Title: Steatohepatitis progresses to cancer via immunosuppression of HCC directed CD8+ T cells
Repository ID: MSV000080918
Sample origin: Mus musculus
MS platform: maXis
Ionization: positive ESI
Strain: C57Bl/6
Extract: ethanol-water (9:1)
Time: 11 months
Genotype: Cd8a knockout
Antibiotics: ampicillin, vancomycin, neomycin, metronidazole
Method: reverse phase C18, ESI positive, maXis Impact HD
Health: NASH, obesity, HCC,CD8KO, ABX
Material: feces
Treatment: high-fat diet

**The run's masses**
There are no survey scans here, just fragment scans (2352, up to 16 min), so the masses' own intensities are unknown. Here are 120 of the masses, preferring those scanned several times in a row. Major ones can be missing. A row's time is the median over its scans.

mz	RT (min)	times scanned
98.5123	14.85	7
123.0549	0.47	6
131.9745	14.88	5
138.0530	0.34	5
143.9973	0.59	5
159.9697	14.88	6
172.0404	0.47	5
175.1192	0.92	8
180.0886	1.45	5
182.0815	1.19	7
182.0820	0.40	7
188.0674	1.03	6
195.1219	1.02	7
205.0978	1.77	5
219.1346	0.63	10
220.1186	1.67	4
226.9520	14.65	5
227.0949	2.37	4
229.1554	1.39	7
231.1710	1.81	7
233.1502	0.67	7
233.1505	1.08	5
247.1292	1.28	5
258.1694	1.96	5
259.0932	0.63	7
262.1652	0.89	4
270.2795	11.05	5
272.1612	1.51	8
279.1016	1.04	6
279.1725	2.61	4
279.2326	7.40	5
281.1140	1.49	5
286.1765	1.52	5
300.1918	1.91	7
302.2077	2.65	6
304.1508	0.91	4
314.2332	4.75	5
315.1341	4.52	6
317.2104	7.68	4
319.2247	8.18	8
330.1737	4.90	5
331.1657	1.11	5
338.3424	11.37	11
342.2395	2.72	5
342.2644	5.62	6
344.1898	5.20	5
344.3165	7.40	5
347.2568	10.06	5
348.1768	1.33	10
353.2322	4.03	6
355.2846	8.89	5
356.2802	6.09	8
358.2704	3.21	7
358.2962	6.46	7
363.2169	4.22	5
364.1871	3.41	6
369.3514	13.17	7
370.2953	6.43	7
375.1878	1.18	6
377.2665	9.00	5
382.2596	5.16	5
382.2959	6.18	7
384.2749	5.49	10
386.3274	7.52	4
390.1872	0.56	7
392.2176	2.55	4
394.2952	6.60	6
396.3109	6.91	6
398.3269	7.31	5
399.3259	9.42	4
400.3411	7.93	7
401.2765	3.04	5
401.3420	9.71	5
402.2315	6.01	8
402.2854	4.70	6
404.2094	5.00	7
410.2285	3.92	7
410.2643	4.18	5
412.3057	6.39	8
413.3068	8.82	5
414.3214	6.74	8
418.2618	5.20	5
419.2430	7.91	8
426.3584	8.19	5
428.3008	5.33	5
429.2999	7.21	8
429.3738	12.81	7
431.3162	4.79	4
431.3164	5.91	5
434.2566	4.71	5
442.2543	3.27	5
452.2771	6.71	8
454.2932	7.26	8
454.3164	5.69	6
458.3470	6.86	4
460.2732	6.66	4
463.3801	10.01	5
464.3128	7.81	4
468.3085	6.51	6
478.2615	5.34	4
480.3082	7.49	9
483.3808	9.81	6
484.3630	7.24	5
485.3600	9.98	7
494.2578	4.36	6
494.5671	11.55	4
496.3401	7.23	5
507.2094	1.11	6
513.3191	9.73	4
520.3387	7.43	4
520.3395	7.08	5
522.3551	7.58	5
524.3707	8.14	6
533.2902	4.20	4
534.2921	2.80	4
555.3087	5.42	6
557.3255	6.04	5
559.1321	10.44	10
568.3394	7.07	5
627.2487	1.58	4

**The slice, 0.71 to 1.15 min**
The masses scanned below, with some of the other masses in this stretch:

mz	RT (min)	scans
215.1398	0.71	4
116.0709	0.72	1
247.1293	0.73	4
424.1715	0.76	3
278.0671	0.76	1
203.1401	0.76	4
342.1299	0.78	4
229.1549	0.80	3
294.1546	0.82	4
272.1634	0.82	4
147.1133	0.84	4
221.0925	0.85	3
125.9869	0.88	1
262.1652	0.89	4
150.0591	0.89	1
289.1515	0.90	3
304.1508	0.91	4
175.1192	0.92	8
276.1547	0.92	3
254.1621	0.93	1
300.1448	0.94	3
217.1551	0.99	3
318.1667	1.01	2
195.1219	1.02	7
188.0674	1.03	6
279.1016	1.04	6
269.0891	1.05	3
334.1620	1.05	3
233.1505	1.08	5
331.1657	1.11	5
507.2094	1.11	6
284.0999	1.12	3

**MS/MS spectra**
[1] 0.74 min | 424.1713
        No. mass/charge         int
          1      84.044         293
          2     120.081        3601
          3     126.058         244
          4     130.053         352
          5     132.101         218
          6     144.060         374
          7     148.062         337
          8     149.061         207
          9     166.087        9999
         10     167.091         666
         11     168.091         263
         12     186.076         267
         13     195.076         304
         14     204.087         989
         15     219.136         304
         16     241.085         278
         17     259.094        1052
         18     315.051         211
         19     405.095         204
[M+H]+ of C19H25N3O8; a weak lead is Glu-Glu-Phe, NC(CCC(=O)O)C(=O)NC(CCC(=O)O)C(=O)NC(Cc1ccccc1)C(=O)O or something close to it. (p = 0.51).
Candidates for C19H25N3O8 [M+H]+, with the chance of each: 0.18 Glu-Glu-Phe, NC(CCC(=O)O)C(=O)NC(CCC(=O)O)C(=O)NC(Cc1ccccc1)C(=O)O; 0.82 none of these
Assigned peaks: 120.081 C8H10N+; 166.087 C9H12NO2+; 204.087 C8H14NO5+

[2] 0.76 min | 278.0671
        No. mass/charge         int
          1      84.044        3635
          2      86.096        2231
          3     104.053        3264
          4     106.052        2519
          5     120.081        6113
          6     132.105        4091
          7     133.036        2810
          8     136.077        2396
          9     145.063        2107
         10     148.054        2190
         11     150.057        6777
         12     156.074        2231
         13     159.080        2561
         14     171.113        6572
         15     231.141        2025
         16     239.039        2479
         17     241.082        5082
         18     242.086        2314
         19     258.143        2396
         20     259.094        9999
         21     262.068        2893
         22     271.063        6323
Fragments with one fitting formula: 120.081 C8H10N+, 86.096 C5H12N+. Formula: undetermined. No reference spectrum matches.

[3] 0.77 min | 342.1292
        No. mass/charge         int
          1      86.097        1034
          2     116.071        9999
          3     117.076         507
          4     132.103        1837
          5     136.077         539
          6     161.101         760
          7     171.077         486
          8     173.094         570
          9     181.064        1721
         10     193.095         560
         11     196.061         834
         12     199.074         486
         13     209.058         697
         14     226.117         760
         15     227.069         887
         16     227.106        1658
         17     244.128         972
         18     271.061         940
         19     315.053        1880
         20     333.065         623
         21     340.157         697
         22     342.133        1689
Ion formula probably C14H20N3O7+. A better scan would help confirm this. (p = 0.66).
Assigned peaks: 86.097 C5H12N+; 116.071 C5H10NO2+; 132.103 C6H14NO2+; 136.077 C8H10NO+; 171.077 C7H11N2O3+ (loss of C7H9NO4); 181.064 C13H9O+; 193.095 C10H13N2O2+ (loss of C4H7NO5); 196.061 C9H10NO4+ (loss of C5H10N2O3); 226.117 C10H16N3O3+ (loss of C4H4O4); 244.128 C10H18N3O4+ (loss of C4H2O3); 342.133 C14H20N3O7+ (precursor)

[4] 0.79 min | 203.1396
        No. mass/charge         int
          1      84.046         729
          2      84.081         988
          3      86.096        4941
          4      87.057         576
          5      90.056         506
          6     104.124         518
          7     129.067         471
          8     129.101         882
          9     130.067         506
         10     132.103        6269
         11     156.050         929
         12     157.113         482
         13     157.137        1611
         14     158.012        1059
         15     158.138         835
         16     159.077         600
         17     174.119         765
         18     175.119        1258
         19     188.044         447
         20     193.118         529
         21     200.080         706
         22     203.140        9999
Likely formula C9H18N2O3 ([M+H]+, ion C9H19N2O3+). (p = 0.96).
Candidates for C9H18N2O3 [M+H]+, with the chance of each: 0.30 Ala-Ile, CCC(C)C(NC(=O)C(C)N)C(=O)O; 0.19 Ala-Leu, CC(C)CC(NC(=O)C(C)N)C(=O)O; 0.51 none of these
Assigned peaks: 84.081 C5H10N+ (loss of C4H9NO3); 86.096 C5H12N+ (loss of C4H7NO3); 90.056 C3H8NO2+ (loss of C6H11NO); 129.067 C5H9N2O2+ (loss of C4H10O); 129.101 C6H13N2O+ (loss of C3H6O2); 132.103 C6H14NO2+ (loss of C3H5NO); 159.077 C6H11N2O3+ (loss of C3H8); 203.140 C9H19N2O3+ (precursor)

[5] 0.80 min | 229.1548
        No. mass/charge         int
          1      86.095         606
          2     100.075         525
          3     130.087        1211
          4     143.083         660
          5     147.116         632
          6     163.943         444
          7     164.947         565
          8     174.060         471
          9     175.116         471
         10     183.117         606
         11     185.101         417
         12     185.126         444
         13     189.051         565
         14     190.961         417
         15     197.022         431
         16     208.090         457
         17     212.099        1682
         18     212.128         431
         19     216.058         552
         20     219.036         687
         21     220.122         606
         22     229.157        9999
Neutral losses: NH3 to 212.128. Fragments with one fitting formula: 86.095 C5H12N+. Formula: undetermined. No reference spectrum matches.

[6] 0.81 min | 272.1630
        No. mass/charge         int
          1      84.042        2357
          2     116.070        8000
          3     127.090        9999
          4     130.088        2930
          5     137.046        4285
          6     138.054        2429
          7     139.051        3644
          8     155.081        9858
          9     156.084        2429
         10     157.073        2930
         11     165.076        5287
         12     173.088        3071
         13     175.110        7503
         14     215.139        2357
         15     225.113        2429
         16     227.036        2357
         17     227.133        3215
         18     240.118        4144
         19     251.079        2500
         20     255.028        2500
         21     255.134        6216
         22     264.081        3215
Ion formula probably C12H22N3O4+. A better scan would help confirm this. (p = 0.60).
Assigned peaks: 116.070 C5H10NO2+ (loss of C7H12N2O2); 130.088 C6H12NO2+ (loss of C6H10N2O2); 138.054 C7H8NO2+ (loss of C5H14N2O2); 139.051 C6H7N2O2+ (loss of C6H15NO2); 155.081 C7H11N2O2+ (loss of C5H11NO2); 215.139 C10H19N2O3+ (loss of C2H3NO); 255.134 C12H19N2O4+ (loss of NH3)

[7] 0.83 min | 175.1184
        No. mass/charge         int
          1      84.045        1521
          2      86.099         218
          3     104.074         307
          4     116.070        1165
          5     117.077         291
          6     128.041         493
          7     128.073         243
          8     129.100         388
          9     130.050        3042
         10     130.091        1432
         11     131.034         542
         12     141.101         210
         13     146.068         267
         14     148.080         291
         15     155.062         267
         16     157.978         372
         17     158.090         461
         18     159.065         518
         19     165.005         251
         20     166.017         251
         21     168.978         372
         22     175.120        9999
Ion formula probably C6H15N4O2+. A better scan would help confirm this.

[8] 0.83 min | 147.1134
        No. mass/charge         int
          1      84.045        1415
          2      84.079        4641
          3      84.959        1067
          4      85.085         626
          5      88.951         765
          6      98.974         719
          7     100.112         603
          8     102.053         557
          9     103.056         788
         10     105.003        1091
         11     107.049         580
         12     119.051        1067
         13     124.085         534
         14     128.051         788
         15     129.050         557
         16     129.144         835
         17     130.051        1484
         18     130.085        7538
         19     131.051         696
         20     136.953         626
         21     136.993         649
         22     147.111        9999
Composition C6H15N2O2+; not identified further. (p = 0.99). Likely class: Carboxylic acids and derivatives.
Assigned peaks: 84.045 C4H6NO+; 84.079 C5H10N+ (loss of CH5NO2); 130.085 C6H12NO2+ (loss of NH3); 147.111 C6H15N2O2+ (precursor)

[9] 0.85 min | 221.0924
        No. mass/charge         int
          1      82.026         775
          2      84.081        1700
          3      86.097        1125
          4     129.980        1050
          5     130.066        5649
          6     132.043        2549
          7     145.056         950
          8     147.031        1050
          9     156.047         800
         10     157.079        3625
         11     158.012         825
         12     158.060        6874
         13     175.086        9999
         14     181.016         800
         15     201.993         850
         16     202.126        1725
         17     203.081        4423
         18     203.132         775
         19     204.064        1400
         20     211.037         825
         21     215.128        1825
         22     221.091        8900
Likely formula C11H12N2O3 ([M+H]+, ion C11H13N2O3+). (p = 0.82).
Candidates for C11H12N2O3 [M+H]+, with the chance of each: 0.09 2-hydroxy-tryptophan, NC(Cc1c(O)[nH]c2ccccc12)C(=O)O; 0.05 Oxindolylalanine, NC(CC1C(=O)Nc2ccccc21)C(=O)O; 0.86 none of these
Assigned peaks: 84.081 C5H10N+ (loss of C6H3NO3); 130.066 C9H8N+ (loss of C2H5NO3); 132.043 C8H6NO+ (loss of C3H7NO2); 158.060 C10H8NO+ (loss of CH5NO2); 175.086 C10H11N2O+ (loss of CH2O2); 203.081 C11H11N2O2+ (loss of H2O); 204.064 C11H10NO3+ (loss of NH3); 221.091 C11H13N2O3+ (precursor)

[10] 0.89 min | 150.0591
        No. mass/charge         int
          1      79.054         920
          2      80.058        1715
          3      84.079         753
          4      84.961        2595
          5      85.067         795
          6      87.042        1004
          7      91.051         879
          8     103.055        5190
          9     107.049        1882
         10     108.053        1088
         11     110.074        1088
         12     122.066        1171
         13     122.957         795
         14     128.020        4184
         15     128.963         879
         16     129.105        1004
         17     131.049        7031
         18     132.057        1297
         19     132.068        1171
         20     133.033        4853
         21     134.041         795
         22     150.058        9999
Neutral losses: NH3 to 133.033. Formula: undetermined. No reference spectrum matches.

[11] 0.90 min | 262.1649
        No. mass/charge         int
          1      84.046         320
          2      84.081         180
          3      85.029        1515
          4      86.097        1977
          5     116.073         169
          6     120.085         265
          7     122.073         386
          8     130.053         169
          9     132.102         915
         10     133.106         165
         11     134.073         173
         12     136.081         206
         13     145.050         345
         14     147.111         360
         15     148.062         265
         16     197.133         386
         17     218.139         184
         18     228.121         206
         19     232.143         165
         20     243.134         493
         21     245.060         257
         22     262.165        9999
Likely formula C12H23NO5 ([M+H]+, ion C12H24NO5+). (p = 0.80).
Assigned peaks: 84.046 C4H6NO+ (loss of C8H18O4); 84.081 C5H10N+ (loss of C7H14O5); 85.029 C4H5O2+ (loss of C8H19NO3); 86.097 C5H12N+ (loss of C7H12O5); 132.102 C6H14NO2+ (loss of C6H10O3); 145.050 C6H9O4+ (loss of C6H15NO); 148.062 C5H10NO4+ (loss of C7H14O); 218.139 C10H20NO4+ (loss of C2H4O); 228.121 C11H18NO4+; 262.165 C12H24NO5+ (precursor)

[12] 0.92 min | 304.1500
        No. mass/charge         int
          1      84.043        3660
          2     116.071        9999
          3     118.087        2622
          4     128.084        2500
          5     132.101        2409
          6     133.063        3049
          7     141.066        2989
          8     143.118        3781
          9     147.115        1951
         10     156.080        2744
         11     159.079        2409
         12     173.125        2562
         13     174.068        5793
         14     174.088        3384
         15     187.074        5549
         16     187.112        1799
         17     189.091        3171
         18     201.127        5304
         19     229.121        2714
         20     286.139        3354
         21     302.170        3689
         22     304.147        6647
Ion formula probably C12H22N3O6+. A better scan would help confirm this. (p = 0.73).
Assigned peaks: 84.043 C4H6NO+; 116.071 C5H10NO2+ (loss of C7H12N2O4); 118.087 C5H12NO2+ (loss of C7H10N2O4); 132.101 C6H14NO2+ (loss of C6H8N2O4); 141.066 C6H9N2O2+ (loss of C6H13NO4); 143.118 C7H15N2O+ (loss of C5H7NO5); 156.080 C11H10N+; 159.079 C11H11O+; 174.088 C6H12N3O3+ (loss of C6H10O3); 286.139 C12H20N3O5+ (loss of H2O); 304.147 C12H22N3O6+ (precursor)

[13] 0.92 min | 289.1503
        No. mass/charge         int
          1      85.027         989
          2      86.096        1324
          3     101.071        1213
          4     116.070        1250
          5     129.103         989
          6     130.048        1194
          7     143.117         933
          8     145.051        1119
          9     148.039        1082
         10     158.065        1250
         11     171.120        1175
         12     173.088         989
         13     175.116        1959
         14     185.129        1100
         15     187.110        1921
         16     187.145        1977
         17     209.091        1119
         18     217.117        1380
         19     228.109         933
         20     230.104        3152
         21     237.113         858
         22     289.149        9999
Likely formula C11H20N4O5 ([M+H]+, ion C11H21N4O5+). A better scan would help confirm this. (p = 0.77).
Assigned peaks: 85.027 C4H5O2+; 86.096 C5H12N+; 101.071 C4H9N2O+ (loss of C7H12N2O4); 116.070 C5H10NO2+ (loss of C6H11N3O3); 129.103 C6H13N2O+ (loss of C5H8N2O4); 143.117 C7H15N2O+ (loss of C4H6N2O4); 148.039 C8H6NO2+; 185.129 C9H17N2O2+ (loss of C2H4N2O3); 187.145 C9H19N2O2+ (loss of C2H2N2O3); 209.091 C10H13N2O3+; 217.117 C9H17N2O4+ (loss of C2H4N2O); 230.104 C10H16NO5+ (loss of CH5N3); 289.149 C11H21N4O5+ (precursor)

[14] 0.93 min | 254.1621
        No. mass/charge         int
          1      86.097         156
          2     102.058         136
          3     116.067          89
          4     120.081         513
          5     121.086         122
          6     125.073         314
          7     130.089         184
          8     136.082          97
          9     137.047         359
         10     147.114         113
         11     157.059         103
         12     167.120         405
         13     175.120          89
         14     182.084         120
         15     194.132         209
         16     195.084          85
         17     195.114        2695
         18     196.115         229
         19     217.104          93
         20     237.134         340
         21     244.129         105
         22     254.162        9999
[M+H]+ of C11H19N5O2; a weak lead is Verpacamide A, NC(N)=NCCCC1NC(=O)C2CCCN2C1=O or something close to it. (p = 0.52). Likely class: Carboxylic acids and derivatives.
Assigned peaks: 86.097 C5H12N+ (loss of C6H8N4O2); 120.081 C8H10N+ (loss of C3H10N4O2); 137.047 C5H5N4O+ (loss of C6H15NO); 147.114 C6H15N2O2+ (loss of C5H5N3); 195.114 C10H15N2O2+ (loss of CH5N3); 237.134 C11H17N4O2+ (loss of NH3); 254.162 C11H20N5O2+ (precursor)

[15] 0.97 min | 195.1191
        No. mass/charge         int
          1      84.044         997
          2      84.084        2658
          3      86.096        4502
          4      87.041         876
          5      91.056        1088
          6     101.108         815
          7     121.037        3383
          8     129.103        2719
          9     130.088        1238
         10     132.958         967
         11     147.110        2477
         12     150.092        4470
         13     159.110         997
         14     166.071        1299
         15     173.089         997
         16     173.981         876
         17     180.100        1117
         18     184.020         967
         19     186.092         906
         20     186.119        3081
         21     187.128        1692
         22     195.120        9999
Fragments with one fitting formula: 86.096 C5H12N+. Formula: undetermined. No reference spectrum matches.

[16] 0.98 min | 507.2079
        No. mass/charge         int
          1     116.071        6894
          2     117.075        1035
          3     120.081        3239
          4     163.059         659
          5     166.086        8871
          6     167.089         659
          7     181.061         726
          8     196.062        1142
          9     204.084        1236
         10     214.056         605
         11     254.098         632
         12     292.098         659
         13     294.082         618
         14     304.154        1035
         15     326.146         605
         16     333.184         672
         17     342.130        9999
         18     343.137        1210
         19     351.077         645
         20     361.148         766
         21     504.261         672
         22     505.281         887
Likely formula C23H30N4O9 ([M+H]+, ion C23H31N4O9+). (p = 0.77).
Assigned peaks: 116.071 C5H10NO2+; 120.081 C8H10N+; 166.086 C9H12NO2+; 181.061 C8H9N2O3+; 214.056 C5H12NO8+; 294.082 C10H16NO9+; 304.154 C17H22NO4+

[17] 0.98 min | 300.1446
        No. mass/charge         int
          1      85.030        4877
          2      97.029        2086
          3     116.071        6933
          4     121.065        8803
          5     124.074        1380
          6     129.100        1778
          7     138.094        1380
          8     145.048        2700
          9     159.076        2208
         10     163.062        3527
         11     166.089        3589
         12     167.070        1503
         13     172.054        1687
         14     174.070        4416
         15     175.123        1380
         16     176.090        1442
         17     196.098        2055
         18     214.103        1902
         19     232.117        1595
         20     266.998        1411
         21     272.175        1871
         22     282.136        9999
Ion formula probably C14H22NO6+. A better scan would help confirm this. (p = 0.72).
Assigned peaks: 85.030 C4H5O2+; 97.029 C5H5O2+; 116.071 C5H10NO2+ (loss of C9H12O4); 121.065 C8H9O+ (loss of C6H13NO5); 124.074 C7H10NO+ (loss of C7H12O5); 145.048 C6H9O4+ (loss of C8H13NO2); 167.070 C9H11O3+ (loss of C5H11NO3); 196.098 C10H14NO3+ (loss of C4H8O3); 232.117 C10H18NO5+ (loss of C4H4O); 282.136 C14H20NO5+ (loss of H2O)

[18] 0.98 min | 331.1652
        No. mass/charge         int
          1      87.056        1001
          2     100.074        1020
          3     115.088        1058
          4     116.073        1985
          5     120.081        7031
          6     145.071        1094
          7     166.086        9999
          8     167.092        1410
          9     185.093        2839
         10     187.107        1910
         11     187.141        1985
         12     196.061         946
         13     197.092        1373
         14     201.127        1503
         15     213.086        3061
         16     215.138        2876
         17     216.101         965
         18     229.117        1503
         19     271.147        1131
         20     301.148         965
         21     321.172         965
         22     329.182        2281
Ion formula probably C18H23N2O4+. (p = 0.60).
Assigned peaks: 87.056 C3H7N2O+; 100.074 C5H10NO+; 115.088 C5H11N2O+; 120.081 C8H10N+; 166.086 C9H12NO2+ (loss of C9H11NO2); 185.093 C8H13N2O3+ (loss of C10H10O); 187.107 C8H15N2O3+ (loss of C10H8O); 196.061 C9H10NO4+ (loss of C9H13N); 197.092 C9H13N2O3+ (loss of C9H10O); 201.127 C14H17O+ (loss of C4H6N2O3); 213.086 C9H13N2O4+ (loss of C9H10); 215.138 C10H19N2O3+ (loss of C8H4O); 216.101 C13H14NO2+ (loss of C5H9NO2); 229.117 C10H17N2O4+ (loss of C8H6)

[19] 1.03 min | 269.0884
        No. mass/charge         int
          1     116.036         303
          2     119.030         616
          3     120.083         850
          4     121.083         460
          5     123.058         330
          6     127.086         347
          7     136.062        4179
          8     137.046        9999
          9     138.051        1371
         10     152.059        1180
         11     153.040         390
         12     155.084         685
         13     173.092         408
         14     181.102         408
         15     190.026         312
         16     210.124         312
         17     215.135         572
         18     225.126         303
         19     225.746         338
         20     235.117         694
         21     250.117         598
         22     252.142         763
Likely formula C10H12N4O5 ([M+H]+, ion C10H13N4O5+). (p = 0.91).
Candidates for C10H12N4O5 [M+H]+, with the chance of each: 0.19 Allopurinol riboside, OCC1OC(n2ncc3c(O)ncnc32)C(O)C1O; 0.81 none of these
Assigned peaks: 137.046 C5H5N4O+ (loss of C5H8O4); 173.092 C7H13N2O3+ (loss of C3N2O2)

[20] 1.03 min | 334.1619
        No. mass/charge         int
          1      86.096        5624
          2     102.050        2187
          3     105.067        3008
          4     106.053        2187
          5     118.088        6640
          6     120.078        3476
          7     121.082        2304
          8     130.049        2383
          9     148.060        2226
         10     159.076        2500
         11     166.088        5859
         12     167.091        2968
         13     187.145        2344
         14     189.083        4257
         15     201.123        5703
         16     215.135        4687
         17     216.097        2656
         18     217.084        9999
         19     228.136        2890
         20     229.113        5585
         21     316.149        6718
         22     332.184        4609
Ion formula probably C13H24N3O7+. A better scan would help confirm this. (p = 0.75).
Candidates for C13H23N3O7 [M+H]+, with the chance of each: 0.09 Val-Glu-Ser, CC(C)C(N)C(=O)NC(CCC(=O)O)C(=O)NC(CO)C(=O)O; 0.06 Ser-Glu-Val, CC(C)C(NC(=O)C(CCC(=O)O)NC(=O)C(N)CO)C(=O)O; 0.85 none of these
Assigned peaks: 86.096 C5H12N+; 105.067 C3H9N2O2+; 120.078 C3H10N3O2+; 130.049 C5H8NO3+; 148.060 C5H10NO4+ (loss of C8H14N2O3); 159.076 C6H11N2O3+ (loss of C7H13NO4); 166.088 C9H12NO2+ (loss of C4H12N2O5); 167.091 C6H15O5+ (loss of C7H9N3O2); 187.145 C9H19N2O2+ (loss of C4H5NO5); 201.123 C9H17N2O3+ (loss of C4H7NO4); 216.097 C8H14N3O4+ (loss of C5H10O3); 316.149 C13H22N3O6+ (loss of H2O)

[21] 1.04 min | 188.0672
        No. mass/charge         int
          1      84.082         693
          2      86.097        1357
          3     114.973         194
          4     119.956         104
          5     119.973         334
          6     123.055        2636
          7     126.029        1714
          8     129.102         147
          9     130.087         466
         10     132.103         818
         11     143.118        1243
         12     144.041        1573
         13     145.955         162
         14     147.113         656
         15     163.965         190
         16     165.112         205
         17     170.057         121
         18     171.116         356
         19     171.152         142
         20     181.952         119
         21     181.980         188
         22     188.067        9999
Composition C6H10N3O4+; not identified further.

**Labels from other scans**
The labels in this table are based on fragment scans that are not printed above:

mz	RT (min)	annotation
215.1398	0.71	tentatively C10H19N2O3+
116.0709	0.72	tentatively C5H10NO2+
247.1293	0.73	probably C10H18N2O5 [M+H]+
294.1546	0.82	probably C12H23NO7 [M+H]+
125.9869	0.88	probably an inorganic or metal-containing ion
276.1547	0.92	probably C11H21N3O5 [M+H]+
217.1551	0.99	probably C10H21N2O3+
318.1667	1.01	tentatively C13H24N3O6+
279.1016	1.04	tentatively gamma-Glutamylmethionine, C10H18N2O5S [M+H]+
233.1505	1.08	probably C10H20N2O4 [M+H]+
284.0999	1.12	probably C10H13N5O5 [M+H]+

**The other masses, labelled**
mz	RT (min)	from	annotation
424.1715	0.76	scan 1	tentatively Glu-Glu-Phe or an isomer, C19H25N3O8 [M+H]+
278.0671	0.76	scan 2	unknown
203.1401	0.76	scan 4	probably C9H18N2O3 [M+H]+
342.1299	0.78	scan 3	tentatively C14H20N3O7+
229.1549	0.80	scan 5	unknown
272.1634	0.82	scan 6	tentatively C12H22N3O4+
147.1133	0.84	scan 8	C6H15N2O2+
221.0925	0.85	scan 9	probably C11H12N2O3 [M+H]+
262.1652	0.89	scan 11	probably C12H23NO5 [M+H]+
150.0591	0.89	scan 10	unknown
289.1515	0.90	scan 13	probably C11H20N4O5 [M+H]+
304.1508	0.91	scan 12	tentatively C12H22N3O6+
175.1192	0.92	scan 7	tentatively C6H15N4O2+
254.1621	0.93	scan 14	tentatively Verpacamide A or an isomer, C11H19N5O2 [M+H]+
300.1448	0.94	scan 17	tentatively C14H22NO6+
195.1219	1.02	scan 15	unknown
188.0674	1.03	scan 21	probably C6H10N3O4+
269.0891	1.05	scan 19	probably C10H12N4O5 [M+H]+
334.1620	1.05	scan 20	tentatively C13H24N3O7+
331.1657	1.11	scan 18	tentatively C18H23N2O4+
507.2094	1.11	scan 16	probably C23H30N4O9 [M+H]+